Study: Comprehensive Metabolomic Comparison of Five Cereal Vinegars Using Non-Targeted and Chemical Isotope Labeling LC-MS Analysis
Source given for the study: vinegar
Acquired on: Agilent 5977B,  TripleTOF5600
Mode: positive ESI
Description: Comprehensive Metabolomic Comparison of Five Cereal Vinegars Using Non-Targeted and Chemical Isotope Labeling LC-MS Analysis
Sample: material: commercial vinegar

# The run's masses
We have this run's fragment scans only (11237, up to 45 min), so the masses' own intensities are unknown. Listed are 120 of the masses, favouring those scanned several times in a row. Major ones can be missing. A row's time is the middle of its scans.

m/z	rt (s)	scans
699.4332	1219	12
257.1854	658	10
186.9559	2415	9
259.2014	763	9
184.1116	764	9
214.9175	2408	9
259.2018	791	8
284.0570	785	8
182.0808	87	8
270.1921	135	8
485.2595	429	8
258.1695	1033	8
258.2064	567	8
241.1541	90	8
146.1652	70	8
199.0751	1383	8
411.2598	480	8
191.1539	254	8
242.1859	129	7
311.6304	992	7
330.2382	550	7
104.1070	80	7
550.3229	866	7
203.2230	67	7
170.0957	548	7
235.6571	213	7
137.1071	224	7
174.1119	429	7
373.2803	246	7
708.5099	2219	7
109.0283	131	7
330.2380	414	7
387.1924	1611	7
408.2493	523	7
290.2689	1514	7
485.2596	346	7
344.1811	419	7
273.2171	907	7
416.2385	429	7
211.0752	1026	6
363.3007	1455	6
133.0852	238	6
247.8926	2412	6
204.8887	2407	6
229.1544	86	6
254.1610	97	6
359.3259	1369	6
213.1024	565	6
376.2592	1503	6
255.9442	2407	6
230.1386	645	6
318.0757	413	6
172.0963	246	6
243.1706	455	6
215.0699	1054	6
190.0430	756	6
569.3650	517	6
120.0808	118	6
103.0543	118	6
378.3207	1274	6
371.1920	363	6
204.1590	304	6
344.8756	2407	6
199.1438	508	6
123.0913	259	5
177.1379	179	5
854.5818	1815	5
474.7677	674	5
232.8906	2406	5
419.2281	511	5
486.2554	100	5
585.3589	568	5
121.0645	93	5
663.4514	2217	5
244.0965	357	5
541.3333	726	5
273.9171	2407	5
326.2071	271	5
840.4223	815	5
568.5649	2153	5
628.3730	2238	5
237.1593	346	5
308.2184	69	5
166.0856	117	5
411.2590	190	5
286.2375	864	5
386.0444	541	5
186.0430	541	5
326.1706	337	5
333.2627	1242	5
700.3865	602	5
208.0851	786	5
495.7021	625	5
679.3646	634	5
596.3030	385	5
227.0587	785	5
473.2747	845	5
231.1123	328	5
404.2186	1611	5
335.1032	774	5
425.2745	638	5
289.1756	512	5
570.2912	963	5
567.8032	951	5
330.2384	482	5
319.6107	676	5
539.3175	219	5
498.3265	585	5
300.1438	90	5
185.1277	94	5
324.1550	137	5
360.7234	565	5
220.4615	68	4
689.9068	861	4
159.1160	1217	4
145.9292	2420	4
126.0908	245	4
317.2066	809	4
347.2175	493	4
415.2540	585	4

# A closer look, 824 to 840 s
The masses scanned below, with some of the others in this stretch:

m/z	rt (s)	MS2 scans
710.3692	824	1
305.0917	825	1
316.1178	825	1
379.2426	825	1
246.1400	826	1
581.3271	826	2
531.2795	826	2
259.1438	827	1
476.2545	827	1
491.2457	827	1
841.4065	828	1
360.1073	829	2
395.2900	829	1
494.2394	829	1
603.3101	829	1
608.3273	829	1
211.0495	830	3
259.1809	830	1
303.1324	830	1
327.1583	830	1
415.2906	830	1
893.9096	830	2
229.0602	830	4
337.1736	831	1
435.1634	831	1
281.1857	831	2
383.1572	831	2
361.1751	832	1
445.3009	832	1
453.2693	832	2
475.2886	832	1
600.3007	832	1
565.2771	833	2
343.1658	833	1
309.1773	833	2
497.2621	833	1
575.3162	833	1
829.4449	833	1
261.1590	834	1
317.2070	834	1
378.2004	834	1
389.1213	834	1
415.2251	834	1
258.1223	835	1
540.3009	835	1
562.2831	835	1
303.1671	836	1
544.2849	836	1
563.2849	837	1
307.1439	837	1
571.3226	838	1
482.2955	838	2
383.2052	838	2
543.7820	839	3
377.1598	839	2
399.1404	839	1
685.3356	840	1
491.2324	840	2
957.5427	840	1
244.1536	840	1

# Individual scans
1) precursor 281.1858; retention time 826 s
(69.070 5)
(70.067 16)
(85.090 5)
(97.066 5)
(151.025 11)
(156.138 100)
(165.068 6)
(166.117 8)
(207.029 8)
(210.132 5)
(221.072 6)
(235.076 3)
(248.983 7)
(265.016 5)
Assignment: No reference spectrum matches. Ranked ion formulas (unconfirmed): C15H25N2O3+, score 0.18. By mass alone: 97.066 C6H9O+, 69.070 C5H9+.

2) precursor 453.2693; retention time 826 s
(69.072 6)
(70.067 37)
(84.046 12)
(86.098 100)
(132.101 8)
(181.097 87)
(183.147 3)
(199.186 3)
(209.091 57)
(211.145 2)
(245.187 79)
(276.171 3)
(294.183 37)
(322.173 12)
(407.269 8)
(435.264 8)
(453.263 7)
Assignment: C22H37N4O6+; most likely C22H36N4O6 as [M+H]+. No structure assigned.
Peak assignments: 435.264 C22H35N4O5+ (H2O lost); 294.183 C15H24N3O3+; 245.187 C12H25N2O3+; 209.091 C10H13N2O3+; 181.097 C9H13N2O2+; 132.101 C6H14NO2+

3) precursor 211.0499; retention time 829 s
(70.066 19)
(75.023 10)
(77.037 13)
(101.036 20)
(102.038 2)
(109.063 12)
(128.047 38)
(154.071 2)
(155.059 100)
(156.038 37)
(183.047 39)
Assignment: Composition C12H7N2O2+; not identified further. Another ion of the same compound would help confirm this. Some main peaks are unassigned, so the spectrum may be mixed.

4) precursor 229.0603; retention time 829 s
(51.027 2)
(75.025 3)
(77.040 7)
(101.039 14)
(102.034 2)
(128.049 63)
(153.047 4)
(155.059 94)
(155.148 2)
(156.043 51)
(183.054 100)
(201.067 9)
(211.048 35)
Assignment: Composition C12H9N2O3+; not identified further. Another ion of the same compound would help confirm this.

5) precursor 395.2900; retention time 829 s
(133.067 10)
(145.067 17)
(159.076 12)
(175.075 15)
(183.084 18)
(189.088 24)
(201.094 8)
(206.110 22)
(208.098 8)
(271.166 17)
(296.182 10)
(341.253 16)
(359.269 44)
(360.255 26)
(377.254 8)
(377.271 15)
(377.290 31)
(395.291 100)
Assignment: Best ion formula, uncertain: C22H39N2O4+. This scan alone may not settle the call.

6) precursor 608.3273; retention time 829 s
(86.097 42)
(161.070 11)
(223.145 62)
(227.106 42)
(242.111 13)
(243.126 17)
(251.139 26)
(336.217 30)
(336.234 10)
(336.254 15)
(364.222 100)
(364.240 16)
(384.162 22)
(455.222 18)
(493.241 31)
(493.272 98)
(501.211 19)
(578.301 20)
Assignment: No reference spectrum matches. Formula: undetermined. By mass alone: 86.097 C5H12N+. Often a marker: 86.097 (leucine or isoleucine immonium); isomers are possible.

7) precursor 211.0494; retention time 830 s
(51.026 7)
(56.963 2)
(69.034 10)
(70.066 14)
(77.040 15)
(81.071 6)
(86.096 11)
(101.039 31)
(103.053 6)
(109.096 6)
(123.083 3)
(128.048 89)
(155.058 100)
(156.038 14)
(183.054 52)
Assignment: Composition C12H7N2O2+; not identified further. Another ion of the same compound would help confirm this.

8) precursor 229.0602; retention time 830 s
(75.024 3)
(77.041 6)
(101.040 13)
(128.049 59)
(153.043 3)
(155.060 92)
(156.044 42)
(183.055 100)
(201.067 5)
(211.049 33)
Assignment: C12H9N2O3+; most likely C12H8N2O3 as [M+H]+. No structure assigned.
Peak assignments: 201.067 C11H9N2O2+ (CO lost); 183.055 C11H7N2O+ (CH2O2 lost); 156.044 C10H6NO+ (C2H3NO2 lost); 155.060 C10H7N2+ (C2H2O3 lost); 128.049 C9H6N+

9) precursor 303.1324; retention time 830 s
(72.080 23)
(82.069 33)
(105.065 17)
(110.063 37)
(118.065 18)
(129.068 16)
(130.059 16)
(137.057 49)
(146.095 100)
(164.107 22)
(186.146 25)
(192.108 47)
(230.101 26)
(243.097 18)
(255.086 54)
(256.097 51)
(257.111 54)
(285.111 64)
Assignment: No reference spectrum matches. Formula: undetermined. By mass alone: 118.065 C8H8N+, 105.065 C3H9N2O2+, 72.080 C4H10N+.

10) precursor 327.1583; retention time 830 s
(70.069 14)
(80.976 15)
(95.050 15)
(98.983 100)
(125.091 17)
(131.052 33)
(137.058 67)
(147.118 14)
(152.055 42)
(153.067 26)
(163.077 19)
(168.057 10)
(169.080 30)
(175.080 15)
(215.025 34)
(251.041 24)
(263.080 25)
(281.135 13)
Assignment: Composition C20H23O4+; not identified further. This scan alone may not settle the call. Some main peaks are unassigned, so the spectrum may be mixed.

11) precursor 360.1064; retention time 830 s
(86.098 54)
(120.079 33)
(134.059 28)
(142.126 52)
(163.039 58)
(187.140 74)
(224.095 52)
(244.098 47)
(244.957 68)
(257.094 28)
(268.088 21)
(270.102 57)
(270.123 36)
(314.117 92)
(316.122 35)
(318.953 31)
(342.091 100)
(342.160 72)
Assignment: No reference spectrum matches. Formula: undetermined.

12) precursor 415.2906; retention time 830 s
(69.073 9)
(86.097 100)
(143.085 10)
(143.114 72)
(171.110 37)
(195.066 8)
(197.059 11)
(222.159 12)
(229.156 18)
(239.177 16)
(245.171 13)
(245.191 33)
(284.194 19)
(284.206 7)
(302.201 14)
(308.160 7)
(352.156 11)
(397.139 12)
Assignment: C20H39N4O5+; most likely C20H38N4O5 as [M+H]+. No structure assigned.
Peak assignments: 302.201 C18H26N2O2+•; 245.191 C17H25O+; 239.177 C13H23N2O2+; 229.156 C11H21N2O3+; 197.059 C13H9O2+; 143.085 C11H11+; 86.097 C5H12N+

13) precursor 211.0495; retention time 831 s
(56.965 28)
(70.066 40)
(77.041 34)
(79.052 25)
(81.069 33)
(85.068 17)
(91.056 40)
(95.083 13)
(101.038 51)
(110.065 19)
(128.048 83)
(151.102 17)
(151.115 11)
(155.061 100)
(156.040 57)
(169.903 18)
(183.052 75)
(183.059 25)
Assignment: Appears at about the same time as scan 8, and together they fit one molecule, C12H8N2O3, as [M+H]+ there and [M+H-H2O]+ here. So this ion is probably C12H7N2O2+.

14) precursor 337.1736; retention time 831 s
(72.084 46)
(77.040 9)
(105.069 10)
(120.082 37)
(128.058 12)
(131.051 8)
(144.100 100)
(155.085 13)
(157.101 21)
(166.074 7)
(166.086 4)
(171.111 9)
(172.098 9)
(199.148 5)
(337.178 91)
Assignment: C17H25N2O5+; most likely C17H24N2O5 as [M+H]+. No structure assigned.

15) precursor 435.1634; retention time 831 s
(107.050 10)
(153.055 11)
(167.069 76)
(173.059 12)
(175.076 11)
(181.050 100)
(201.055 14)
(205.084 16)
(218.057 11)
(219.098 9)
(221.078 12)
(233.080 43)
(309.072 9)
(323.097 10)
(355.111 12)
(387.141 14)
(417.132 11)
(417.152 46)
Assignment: C22H27O9+; most likely C22H26O9 as [M+H]+. No structure assigned. Class: Furanoid lignans.
Peak assignments: 417.152 C22H25O8+ (H2O lost); 233.080 C13H13O4+; 218.057 C12H10O4+•; 201.055 C12H9O3+; 181.050 C9H9O4+; 175.076 C11H11O2+; 153.055 C8H9O3+; 107.050 C7H7O+
Structure candidates for C22H26O9 [M+H]+, most likely first: Ciwujiatone, COc1cc(C(=O)C2COC(c3cc(OC)c(O)c(OC)c3)C2CO)cc(OC)c1O 45%; COc1cc(C2OCC3C2COC3(O)c2cc(OC)c(O)c(OC)c2)cc(OC)c1O (in silico) 3%; something else 52%

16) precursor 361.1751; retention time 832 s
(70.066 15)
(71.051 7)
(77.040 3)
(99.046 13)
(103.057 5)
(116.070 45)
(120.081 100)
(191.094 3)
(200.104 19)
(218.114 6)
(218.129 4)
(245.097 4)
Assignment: C19H25N2O5+; most likely C19H24N2O5 as [M+H]+. No structure assigned. Class: Carboxylic acids and derivatives.
Peak assignments: 120.081 C8H10N+; 116.070 C5H10NO2+; 70.066 C4H8N+

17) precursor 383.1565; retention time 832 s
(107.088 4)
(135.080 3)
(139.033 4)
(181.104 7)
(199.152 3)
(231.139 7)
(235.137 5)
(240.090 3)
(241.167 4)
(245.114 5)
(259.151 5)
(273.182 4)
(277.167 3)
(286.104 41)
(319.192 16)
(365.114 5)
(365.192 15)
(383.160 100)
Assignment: Elutes with scan 16, and the two masses fit one molecule, C19H24N2O5, as [M+H]+ there and [M+Na]+ here. So this ion is probably C19H24N2NaO5+.
Peak assignments: 383.160 C19H24N2NaO5+ (precursor); 286.104 C14H17NNaO4+ (C5H7NO lost); 277.167 C17H22N2Na+; 235.137 C17H17N+•; 231.139 C15H19O2+; 135.080 C9H11O+

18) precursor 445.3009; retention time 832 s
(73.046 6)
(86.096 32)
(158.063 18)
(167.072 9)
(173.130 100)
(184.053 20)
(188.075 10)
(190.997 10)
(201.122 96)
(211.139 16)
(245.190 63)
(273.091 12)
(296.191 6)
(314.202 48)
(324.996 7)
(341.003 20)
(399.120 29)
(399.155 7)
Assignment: Composition C21H41N4O6+; not identified further. This scan alone may not settle the call.

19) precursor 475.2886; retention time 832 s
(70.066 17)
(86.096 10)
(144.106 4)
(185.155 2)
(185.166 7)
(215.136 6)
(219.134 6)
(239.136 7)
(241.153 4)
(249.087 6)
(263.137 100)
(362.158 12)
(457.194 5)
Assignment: C25H39N4O5+; most likely C25H38N4O5 as [M+H]+. No structure assigned.

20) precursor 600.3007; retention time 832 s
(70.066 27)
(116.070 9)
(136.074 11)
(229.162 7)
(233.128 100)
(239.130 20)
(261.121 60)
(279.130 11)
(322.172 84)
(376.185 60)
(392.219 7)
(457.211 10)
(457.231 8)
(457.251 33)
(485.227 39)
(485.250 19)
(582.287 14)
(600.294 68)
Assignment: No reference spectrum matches. Formula: undetermined. By mass alone: 116.070 C5H10NO2+.

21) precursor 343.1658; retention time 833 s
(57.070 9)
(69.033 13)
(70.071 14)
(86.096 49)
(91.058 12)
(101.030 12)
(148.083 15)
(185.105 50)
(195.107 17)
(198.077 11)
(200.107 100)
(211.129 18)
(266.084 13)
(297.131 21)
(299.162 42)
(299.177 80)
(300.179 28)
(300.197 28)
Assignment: Best ion formula, uncertain: C19H23N2O4+. Another ion of the same compound would help confirm this.
Peak assignments: 299.177 C18H23N2O2+ (CO2 lost); 200.107 C13H14NO+; 198.077 C9H12NO4+; 86.096 C5H12N+; 69.033 C4H5O+; 57.070 C4H9+

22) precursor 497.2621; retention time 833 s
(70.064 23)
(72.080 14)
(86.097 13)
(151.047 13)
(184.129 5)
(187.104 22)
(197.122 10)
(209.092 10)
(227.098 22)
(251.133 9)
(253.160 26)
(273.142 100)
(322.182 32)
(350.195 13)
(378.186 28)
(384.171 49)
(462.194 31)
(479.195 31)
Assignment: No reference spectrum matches. Formula: undetermined. By mass alone: 86.097 C5H12N+, 70.064 C4H8N+. Often a marker: 70.064 (proline immonium); isomers are possible.

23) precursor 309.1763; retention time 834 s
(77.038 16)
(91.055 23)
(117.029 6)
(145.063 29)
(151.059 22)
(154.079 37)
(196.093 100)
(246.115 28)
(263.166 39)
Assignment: Best ion formula, uncertain: C14H26N2NaO4+. This scan alone may not settle the call.

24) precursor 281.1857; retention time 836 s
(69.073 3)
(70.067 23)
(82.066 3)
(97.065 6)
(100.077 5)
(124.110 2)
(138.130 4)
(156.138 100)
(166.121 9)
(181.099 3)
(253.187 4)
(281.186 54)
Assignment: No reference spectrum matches. Ranked ion formulas (unconfirmed): C15H25N2O3+, score 0.61. The first would be C15H24N2O3 as [M+H]+. Under C15H25N2O3+: fragment formulas: 156.138 C9H18NO+, 100.077 C5H10NO+, 97.065 C6H9O+.

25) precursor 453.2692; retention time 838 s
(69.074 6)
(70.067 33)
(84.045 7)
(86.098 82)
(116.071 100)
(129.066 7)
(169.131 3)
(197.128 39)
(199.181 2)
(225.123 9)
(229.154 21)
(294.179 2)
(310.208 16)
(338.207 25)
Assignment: C22H37N4O6+; most likely C22H36N4O6 as [M+H]+. No structure assigned.
Peak assignments: 338.207 C17H28N3O4+; 229.154 C11H21N2O3+; 225.123 C11H17N2O3+; 197.128 C10H17N2O2+; 129.066 C5H9N2O2+; 116.071 C5H10NO2+; 84.045 C4H6NO+

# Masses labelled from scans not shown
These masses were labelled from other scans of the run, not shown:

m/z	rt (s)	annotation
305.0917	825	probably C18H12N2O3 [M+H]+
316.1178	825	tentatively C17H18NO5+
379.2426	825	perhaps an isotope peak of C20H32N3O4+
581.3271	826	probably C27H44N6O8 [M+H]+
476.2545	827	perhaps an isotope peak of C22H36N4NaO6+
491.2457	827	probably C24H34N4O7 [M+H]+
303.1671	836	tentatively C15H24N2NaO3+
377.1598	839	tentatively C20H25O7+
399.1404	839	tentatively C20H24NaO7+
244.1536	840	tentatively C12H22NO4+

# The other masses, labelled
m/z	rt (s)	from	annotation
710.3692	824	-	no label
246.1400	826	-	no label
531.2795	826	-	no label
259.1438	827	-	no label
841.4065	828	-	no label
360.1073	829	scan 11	no label
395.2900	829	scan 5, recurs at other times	tentatively C22H39N2O4+ (perhaps background, or a peak's tail)
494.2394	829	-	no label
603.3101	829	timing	probably [M+Na]+ of the molecule that gives 581.3271 (C27H44N6O8)
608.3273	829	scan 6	no label
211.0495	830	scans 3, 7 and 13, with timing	probably [M+H-H2O]+ of the molecule that gives 229.0602 (C12H8N2O3)
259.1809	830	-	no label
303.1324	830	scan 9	no label
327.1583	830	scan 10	probably C20H23O4+ (the spectrum may be mixed)
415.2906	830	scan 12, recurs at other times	probably C20H38N4O5 [M+H]+ (perhaps background, or a peak's tail)
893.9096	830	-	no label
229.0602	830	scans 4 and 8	probably C12H8N2O3 [M+H]+
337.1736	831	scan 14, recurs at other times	probably C17H24N2O5 [M+H]+ (perhaps background, or a peak's tail)
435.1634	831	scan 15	probably C22H26O9 [M+H]+
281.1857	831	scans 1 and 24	no label
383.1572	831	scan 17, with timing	probably [M+Na]+ of the molecule that gives 361.1751 (C19H24N2O5)
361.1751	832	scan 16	probably C19H24N2O5 [M+H]+
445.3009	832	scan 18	probably C21H41N4O6+
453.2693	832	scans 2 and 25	probably C22H36N4O6 [M+H]+
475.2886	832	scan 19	probably C25H38N4O5 [M+H]+
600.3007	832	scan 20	no label
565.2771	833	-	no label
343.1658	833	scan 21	tentatively C19H23N2O4+
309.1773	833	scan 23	tentatively C14H26N2NaO4+
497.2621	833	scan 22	no label
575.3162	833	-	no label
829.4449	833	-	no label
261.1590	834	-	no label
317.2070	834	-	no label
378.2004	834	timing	probably [M+NH4]+ of the molecule that gives 361.1751 (C19H24N2O5)
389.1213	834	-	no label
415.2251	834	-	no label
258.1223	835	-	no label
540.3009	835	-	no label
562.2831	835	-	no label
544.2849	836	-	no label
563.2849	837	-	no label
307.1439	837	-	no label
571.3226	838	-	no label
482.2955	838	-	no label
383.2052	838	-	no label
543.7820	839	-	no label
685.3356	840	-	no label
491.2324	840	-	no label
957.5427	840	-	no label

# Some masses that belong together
- At 826 s, 2 masses probably come from one molecule, C27H44N6O8: 581.3271 [M+H]+ and 603.3101 [M+Na]+.
- At 830 s, 2 masses probably come from one molecule, C12H8N2O3: 229.0602 [M+H]+ and 211.0495 [M+H-H2O]+.
- At 832 s, 3 masses probably come from one molecule, C19H24N2O5: 361.1751 [M+H]+, 383.1572 [M+Na]+ and 378.2004 [M+NH4]+.